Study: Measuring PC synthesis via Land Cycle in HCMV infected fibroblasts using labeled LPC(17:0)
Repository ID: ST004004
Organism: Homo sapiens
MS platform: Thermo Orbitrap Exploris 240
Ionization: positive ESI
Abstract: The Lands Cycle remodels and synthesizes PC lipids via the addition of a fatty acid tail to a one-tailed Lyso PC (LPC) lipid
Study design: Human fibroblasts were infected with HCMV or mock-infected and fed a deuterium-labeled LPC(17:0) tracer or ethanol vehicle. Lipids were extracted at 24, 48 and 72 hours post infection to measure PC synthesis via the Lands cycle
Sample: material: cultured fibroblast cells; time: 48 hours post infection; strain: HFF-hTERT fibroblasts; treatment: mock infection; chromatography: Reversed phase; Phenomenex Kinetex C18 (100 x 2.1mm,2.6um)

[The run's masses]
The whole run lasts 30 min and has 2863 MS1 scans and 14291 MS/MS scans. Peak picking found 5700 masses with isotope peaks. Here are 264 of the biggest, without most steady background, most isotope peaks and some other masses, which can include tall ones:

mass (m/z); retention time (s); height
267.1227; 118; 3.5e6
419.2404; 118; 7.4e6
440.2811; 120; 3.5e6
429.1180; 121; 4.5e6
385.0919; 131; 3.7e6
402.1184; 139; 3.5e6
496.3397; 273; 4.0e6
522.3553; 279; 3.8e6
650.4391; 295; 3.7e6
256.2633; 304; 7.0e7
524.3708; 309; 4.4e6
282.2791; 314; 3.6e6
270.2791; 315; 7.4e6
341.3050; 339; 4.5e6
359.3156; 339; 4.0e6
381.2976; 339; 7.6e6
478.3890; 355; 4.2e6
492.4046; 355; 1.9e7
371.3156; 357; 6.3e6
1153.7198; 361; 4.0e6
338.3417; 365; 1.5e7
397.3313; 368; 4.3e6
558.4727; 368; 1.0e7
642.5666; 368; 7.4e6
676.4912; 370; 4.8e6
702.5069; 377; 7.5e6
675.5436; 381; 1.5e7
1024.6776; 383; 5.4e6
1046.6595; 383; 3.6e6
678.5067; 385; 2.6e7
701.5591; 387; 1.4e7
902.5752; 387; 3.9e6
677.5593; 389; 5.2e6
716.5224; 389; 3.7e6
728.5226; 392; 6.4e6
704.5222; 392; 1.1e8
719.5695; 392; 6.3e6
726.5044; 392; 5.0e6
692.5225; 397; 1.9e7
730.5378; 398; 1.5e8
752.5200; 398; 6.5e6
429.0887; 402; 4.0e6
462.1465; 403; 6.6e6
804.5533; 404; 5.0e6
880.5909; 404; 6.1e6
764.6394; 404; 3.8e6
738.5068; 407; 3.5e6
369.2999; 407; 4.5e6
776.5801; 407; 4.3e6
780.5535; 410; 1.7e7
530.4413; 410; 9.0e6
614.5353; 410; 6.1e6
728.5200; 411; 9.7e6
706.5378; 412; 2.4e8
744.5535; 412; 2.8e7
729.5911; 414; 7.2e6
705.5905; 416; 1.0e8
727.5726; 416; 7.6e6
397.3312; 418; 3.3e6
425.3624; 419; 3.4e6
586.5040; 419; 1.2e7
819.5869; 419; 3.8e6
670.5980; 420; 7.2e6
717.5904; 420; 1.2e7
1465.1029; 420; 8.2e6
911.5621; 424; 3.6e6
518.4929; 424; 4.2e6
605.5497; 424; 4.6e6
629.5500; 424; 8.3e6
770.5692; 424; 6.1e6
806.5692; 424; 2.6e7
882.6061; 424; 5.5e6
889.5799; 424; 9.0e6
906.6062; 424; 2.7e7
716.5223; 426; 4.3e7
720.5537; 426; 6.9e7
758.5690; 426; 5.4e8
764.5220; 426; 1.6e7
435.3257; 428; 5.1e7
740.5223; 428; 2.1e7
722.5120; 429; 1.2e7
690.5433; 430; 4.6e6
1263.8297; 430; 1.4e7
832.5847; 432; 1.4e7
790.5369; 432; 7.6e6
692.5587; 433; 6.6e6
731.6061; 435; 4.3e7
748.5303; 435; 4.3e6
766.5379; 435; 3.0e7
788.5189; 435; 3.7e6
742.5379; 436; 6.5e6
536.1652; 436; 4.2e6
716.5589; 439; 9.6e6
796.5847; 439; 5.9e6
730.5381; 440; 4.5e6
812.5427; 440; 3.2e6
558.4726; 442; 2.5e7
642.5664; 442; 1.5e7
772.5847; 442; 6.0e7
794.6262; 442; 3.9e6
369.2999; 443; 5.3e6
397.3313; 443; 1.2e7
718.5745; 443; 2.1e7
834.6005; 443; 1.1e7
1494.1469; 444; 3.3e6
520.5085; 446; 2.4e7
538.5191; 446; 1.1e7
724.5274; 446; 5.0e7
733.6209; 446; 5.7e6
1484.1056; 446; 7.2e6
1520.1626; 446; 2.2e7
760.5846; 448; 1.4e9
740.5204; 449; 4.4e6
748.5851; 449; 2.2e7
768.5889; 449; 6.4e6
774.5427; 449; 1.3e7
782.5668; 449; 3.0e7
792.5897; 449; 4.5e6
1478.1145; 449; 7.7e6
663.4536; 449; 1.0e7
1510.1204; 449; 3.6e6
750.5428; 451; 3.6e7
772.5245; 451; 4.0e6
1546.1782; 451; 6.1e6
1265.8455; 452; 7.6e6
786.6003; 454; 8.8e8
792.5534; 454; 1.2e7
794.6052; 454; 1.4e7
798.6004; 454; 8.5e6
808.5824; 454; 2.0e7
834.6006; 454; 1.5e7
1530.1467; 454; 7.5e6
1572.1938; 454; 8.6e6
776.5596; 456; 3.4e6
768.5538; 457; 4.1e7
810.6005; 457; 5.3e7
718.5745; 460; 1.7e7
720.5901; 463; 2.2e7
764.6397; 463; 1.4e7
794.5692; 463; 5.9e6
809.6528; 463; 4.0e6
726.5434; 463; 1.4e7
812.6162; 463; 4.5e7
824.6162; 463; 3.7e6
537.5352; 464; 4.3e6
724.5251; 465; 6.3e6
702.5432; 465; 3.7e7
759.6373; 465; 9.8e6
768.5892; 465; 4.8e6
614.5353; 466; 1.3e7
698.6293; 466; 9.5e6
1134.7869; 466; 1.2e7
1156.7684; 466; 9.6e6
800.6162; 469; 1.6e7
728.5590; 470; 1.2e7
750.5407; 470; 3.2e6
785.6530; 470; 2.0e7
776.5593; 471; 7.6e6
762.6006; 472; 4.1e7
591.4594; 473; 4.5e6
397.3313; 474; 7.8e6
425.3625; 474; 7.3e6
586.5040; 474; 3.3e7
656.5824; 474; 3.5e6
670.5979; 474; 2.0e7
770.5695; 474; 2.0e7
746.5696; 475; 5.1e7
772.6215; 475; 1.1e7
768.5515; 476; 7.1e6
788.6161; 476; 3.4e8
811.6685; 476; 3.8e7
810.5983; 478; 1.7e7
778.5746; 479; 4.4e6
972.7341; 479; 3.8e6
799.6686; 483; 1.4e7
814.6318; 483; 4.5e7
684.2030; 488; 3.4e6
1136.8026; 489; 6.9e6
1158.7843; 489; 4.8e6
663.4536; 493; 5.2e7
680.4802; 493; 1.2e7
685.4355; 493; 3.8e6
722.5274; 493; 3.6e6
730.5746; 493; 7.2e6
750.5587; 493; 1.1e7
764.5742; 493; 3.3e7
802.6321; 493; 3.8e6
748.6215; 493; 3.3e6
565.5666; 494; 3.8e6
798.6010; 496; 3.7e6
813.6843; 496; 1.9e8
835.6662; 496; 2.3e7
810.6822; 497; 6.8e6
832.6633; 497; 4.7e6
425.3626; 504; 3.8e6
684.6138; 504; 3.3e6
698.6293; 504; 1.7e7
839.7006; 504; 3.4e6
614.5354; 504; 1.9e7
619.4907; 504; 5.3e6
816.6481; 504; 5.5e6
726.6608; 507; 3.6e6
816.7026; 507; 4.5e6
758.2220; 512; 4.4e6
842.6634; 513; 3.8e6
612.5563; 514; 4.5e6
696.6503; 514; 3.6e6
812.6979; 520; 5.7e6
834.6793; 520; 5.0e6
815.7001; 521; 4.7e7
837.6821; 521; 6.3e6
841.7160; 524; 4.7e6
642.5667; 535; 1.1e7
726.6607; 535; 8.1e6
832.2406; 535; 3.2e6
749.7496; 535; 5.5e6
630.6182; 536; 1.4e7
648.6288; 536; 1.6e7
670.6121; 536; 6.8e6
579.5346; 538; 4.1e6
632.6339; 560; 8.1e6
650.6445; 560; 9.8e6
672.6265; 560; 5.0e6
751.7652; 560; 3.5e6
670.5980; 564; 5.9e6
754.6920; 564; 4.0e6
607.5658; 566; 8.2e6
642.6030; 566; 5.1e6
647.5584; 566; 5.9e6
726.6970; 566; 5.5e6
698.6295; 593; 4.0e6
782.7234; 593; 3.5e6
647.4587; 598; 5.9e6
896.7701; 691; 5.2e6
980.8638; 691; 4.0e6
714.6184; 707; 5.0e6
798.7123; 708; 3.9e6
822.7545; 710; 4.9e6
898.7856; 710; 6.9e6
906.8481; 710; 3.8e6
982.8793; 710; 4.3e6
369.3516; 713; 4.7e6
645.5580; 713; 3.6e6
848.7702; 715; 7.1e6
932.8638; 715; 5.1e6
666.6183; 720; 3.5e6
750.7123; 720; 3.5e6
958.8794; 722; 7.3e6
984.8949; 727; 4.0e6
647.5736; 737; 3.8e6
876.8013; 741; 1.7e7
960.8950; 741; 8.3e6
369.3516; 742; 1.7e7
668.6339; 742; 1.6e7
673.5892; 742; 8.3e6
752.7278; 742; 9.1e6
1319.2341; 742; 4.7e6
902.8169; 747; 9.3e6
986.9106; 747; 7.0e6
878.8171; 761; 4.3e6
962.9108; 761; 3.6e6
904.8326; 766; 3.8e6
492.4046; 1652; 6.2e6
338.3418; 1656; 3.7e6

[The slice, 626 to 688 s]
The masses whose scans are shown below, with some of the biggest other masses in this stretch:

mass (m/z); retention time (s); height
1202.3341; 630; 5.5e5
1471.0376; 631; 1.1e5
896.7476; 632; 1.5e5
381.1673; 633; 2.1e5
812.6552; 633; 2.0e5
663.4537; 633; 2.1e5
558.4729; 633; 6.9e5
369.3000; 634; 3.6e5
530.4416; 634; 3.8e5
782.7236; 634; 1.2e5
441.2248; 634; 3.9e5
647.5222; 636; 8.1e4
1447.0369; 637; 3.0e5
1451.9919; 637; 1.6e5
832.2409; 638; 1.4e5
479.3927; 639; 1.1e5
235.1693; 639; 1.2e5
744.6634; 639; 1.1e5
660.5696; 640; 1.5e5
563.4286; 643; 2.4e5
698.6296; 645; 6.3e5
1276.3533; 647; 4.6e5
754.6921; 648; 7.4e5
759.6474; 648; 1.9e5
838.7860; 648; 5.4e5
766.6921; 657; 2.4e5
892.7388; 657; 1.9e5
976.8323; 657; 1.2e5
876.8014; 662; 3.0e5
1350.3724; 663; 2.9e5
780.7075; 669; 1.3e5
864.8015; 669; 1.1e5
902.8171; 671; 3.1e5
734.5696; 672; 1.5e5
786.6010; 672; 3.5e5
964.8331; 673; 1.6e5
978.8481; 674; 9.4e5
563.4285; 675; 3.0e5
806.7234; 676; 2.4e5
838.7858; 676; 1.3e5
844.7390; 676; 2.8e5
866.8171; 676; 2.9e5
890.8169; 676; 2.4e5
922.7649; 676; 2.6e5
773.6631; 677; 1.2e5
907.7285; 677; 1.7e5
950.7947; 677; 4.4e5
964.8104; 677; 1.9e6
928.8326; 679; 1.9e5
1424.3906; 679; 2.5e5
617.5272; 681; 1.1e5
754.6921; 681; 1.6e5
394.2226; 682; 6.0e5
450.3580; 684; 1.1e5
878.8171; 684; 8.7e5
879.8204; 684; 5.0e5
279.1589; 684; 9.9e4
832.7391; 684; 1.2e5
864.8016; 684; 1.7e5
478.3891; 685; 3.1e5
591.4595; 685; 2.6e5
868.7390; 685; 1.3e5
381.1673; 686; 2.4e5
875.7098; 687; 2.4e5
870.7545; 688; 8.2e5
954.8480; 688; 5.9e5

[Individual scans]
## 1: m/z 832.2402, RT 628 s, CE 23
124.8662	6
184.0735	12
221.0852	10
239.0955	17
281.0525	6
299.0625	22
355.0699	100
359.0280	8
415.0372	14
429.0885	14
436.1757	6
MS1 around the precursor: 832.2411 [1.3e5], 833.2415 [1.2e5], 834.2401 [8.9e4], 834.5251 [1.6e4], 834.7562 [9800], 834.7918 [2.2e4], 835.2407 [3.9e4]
Likely siloxane background ion.

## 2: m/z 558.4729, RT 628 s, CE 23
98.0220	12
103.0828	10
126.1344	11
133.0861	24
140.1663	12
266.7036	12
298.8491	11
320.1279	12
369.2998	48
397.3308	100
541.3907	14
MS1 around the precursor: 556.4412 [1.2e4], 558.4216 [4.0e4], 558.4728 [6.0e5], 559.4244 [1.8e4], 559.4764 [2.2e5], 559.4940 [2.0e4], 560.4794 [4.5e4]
Ion formula probably C32H64NO6+.
Annotated peaks: 369.2998: C22H41O4+; 397.3308: C24H45O4+

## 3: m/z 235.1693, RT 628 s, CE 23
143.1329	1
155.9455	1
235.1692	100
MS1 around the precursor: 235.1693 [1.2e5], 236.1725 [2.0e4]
Composition C15H23O2+; not identified further. This scan alone may not settle the call.

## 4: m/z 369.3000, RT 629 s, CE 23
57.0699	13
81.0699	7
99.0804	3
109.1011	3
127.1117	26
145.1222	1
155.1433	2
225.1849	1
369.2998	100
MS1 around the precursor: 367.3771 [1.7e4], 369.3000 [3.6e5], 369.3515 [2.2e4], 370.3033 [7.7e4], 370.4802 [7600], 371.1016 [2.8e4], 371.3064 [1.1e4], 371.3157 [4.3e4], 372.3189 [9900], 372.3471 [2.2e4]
Ion formula probably C22H41O4+.
Annotated peaks: 57.0699: C4H9+; 81.0699: C6H9+; 99.0804: C6H11O+; 109.1011: C8H13+; 127.1117: C8H15O+; 145.1222: C8H17O2+; 155.1433: C10H19O+; 225.1849: C14H25O2+; 369.2998: precursor

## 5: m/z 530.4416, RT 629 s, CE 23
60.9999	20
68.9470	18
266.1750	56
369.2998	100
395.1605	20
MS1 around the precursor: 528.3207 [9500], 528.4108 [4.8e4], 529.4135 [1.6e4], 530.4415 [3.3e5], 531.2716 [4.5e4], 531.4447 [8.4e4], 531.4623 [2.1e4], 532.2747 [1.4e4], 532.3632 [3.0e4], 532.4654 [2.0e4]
Ion formula probably C30H60NO6+.
Annotated peaks: 266.1750: C15H24NO3+; 369.2998: C22H41O4+

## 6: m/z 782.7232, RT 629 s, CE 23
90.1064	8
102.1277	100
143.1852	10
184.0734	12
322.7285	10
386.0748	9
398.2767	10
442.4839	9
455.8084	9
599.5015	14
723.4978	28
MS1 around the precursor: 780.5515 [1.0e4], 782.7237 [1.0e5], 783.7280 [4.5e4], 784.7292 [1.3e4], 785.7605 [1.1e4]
Ion formula probably C48H96NO6+. This scan alone may not settle the call.
Annotated peaks: 102.1277: C6H16N+

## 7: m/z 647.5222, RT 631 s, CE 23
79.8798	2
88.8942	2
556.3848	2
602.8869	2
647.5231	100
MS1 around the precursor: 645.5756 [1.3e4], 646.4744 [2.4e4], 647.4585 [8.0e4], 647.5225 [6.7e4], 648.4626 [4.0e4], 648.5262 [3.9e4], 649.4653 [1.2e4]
Composition C38H72NaO6+; not identified further. This ion alone may not settle the call. The spectrum may be mixed.

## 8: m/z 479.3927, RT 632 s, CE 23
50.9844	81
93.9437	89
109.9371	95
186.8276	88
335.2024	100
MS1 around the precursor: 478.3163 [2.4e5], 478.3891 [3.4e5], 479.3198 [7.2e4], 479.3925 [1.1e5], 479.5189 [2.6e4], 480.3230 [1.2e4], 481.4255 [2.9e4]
Ion formula probably C29H52NO4+. What was isolated is the M+1 isotope of that ion.

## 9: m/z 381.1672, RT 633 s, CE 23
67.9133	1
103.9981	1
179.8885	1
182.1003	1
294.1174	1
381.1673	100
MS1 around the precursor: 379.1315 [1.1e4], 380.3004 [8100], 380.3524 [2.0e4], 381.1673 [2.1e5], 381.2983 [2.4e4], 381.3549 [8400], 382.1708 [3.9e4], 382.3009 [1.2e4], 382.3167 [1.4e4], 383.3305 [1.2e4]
Ion formula probably C21H26NaO5+. This ion alone may not settle the call.

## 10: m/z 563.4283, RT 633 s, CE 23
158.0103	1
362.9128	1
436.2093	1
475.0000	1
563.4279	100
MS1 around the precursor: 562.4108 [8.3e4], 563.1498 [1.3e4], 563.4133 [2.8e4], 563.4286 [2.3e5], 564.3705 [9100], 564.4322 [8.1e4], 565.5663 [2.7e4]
Ion formula probably C32H60NaO6+. This ion alone may not settle the call.

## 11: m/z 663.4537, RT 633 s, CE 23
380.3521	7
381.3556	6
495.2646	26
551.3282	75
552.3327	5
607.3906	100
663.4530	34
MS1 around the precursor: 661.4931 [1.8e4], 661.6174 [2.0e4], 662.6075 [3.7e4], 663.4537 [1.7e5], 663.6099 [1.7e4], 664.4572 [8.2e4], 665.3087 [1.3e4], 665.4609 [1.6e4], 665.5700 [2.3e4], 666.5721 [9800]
[M+H]+ of C42H63O4P, probably Tris(2,4-di-tert-butylphenyl)phosphate, CC(C)(C)c1ccc(OP(=O)(Oc2ccc(C(C)(C)C)cc2C(C)(C)C)Oc2ccc(C(C)(C)C)cc2C(C)(C)C)c(C(C)(C)C)c1.
Annotated peaks: 495.2646: C30H40O4P+; 551.3282: C34H48O4P+; 607.3906: C38H56O4P+ (loss of C4H8); 663.4530: precursor
Possible structures for C42H63O4P [M+H]+ (probability): Tris(2,4-di-tert-butylphenyl)phosphate, CC(C)(C)c1ccc(OP(=O)(Oc2ccc(C(C)(C)C)cc2C(C)(C)C)Oc2ccc(C(C)(C)C)cc2C(C)(C)C)c(C(C)(C)C)c1, p=0.78; none of these, p=0.22

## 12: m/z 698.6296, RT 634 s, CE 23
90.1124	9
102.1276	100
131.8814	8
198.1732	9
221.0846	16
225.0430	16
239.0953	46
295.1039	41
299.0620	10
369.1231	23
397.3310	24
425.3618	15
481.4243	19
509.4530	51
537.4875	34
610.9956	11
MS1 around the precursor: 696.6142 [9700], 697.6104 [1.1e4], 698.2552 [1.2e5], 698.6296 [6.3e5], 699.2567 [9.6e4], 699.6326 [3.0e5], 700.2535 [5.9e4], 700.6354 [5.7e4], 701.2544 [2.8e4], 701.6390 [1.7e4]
Composition C42H84NO6+; not identified further.

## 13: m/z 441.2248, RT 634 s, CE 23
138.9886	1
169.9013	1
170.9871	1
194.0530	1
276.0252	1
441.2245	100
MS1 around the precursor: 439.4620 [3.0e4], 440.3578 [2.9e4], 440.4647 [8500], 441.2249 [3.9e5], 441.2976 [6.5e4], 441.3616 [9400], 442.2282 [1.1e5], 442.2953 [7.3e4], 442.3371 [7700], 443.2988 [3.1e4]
Ion formula probably C24H34NaO6+. This ion alone may not settle the call.

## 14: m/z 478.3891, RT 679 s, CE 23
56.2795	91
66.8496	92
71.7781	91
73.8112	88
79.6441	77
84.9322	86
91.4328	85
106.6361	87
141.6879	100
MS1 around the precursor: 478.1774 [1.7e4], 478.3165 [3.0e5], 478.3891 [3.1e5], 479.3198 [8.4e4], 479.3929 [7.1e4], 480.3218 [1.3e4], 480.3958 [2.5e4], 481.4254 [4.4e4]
Ion formula probably C29H52NO4+. This scan alone may not settle the call. Much of the strong signal is not assigned to this ion. The spectrum may be mixed.

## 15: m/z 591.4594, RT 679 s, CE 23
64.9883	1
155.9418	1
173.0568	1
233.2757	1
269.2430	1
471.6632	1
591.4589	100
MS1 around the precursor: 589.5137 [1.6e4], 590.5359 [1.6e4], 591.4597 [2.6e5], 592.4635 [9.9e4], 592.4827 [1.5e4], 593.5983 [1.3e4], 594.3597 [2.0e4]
Composition C34H64NaO6+; not identified further. This ion alone may not settle the call.

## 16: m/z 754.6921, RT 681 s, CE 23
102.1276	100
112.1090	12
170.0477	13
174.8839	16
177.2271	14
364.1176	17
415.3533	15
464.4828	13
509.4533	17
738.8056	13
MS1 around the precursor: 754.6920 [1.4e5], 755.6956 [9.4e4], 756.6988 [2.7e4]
Ion formula probably C46H92NO6+.

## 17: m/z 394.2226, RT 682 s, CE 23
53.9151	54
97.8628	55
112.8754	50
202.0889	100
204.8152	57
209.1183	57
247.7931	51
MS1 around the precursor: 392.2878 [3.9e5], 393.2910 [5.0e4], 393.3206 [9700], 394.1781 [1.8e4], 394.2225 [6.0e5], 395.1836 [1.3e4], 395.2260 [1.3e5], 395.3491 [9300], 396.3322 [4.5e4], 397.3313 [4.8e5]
Ion formula probably C21H32NO6+. This scan alone may not settle the call.

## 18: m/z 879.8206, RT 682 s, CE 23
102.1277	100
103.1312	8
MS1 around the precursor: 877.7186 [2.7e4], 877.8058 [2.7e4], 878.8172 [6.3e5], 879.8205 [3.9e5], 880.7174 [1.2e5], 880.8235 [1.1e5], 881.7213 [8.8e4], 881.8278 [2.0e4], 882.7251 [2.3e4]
Composition C55H108NO6+; not identified further. What was isolated is the M+1 isotope of that ion.

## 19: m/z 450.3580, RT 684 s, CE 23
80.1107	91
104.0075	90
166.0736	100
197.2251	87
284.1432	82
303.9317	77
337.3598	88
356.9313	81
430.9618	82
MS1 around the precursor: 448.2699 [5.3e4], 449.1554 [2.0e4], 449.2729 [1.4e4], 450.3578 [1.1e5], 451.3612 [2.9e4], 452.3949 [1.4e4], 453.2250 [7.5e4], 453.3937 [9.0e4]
Ion formula probably C27H48NO4+. This scan alone may not settle the call. Much of the strong signal is not assigned to this ion.

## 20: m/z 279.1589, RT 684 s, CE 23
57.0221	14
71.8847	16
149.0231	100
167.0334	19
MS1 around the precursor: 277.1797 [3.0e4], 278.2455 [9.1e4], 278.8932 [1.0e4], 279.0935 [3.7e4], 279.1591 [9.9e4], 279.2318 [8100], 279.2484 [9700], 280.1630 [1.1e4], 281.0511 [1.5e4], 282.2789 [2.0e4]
Likely formula C16H22O4 ([M+H]+, ion C16H23O4+).
Annotated peaks: 149.0231: C8H5O3+; 167.0334: C8H7O4+

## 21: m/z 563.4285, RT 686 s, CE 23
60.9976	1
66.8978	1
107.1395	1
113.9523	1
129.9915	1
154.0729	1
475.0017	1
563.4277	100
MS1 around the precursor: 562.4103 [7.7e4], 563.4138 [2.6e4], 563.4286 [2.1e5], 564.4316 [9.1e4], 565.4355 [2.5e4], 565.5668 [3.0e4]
Ion formula probably C32H60NaO6+. This scan alone may not settle the call.

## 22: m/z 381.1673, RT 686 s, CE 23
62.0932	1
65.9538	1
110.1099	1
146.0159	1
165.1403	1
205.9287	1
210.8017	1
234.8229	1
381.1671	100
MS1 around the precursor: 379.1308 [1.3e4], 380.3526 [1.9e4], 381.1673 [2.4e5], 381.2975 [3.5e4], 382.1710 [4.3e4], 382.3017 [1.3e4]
Ion formula probably C21H26NaO5+. This scan alone may not settle the call.

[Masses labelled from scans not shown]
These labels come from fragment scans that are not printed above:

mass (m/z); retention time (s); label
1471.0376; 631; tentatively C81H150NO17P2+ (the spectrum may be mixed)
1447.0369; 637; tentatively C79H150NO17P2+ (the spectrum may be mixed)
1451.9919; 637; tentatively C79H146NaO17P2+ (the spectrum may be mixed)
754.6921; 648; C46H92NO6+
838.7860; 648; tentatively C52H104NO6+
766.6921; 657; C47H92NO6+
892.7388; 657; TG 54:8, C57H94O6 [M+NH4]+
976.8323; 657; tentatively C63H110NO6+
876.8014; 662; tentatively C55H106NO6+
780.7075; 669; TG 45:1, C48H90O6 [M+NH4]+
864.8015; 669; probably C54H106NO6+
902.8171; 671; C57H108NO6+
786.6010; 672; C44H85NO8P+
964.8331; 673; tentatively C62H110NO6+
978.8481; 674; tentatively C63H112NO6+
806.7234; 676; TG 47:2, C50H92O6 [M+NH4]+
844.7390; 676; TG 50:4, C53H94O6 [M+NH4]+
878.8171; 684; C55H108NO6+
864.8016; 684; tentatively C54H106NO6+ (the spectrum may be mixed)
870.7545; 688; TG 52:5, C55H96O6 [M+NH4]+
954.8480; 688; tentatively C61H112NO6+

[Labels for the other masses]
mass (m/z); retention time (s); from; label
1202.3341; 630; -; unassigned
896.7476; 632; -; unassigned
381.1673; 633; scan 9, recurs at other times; tentatively C21H26NaO5+ (perhaps background, or a peak's tail)
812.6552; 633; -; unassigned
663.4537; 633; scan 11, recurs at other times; likely Tris(2,4-di-tert-butylphenyl)phosphate, C42H63O4P [M+H]+, usually a lab contaminant (perhaps background, or a peak's tail)
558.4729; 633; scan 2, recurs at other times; tentatively C32H64NO6+ (perhaps background, or a peak's tail)
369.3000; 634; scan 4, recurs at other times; tentatively C22H41O4+ (perhaps background, or a peak's tail)
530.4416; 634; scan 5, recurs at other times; tentatively C30H60NO6+ (perhaps background, or a peak's tail)
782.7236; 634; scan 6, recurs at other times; tentatively C48H96NO6+ (perhaps background, or a peak's tail)
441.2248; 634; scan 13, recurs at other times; tentatively C24H34NaO6+ (perhaps background, or a peak's tail)
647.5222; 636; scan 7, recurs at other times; probably C38H72NaO6+ (the spectrum may be mixed) (perhaps background, or a peak's tail)
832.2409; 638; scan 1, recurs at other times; probably a siloxane background ion (perhaps background, or a peak's tail)
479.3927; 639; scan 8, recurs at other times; perhaps an isotope peak of C29H52NO4+ (perhaps background, or a peak's tail)
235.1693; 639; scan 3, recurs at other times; probably C15H23O2+ (perhaps background, or a peak's tail)
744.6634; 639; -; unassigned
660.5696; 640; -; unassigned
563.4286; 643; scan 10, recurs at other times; tentatively C32H60NaO6+ (perhaps background, or a peak's tail)
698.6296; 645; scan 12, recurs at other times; probably C42H84NO6+ (perhaps background, or a peak's tail)
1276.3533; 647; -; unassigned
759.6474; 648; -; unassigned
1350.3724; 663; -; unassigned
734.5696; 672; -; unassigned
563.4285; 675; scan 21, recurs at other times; tentatively C32H60NaO6+ (perhaps background, or a peak's tail)
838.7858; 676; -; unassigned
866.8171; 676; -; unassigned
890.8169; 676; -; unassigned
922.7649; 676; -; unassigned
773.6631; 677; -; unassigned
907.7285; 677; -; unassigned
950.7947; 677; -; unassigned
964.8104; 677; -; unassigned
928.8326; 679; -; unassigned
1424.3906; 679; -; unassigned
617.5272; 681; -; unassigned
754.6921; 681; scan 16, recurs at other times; tentatively C46H92NO6+ (perhaps background, or a peak's tail)
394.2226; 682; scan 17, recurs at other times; tentatively C21H32NO6+ (perhaps background, or a peak's tail)
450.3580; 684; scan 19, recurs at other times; tentatively C27H48NO4+ (the spectrum may be mixed) (perhaps background, or a peak's tail)
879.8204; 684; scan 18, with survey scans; probably an isotope peak of 878.8171
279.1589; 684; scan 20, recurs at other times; probably C16H22O4 [M+H]+ (perhaps background, or a peak's tail)
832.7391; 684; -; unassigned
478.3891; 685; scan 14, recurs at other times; tentatively C29H52NO4+ (the spectrum may be mixed) (perhaps background, or a peak's tail)
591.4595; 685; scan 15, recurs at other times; probably C34H64NaO6+ (perhaps background, or a peak's tail)
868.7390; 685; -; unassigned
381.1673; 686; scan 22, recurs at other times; tentatively C21H26NaO5+ (perhaps background, or a peak's tail)
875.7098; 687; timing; probably [M+Na]+ of the molecule that gives 870.7545 (TG 52:5)

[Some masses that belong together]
- At 688 s, 2 masses probably come from one molecule, TG 52:5 (C55H96O6): 870.7545 [M+NH4]+ and 875.7098 [M+Na]+.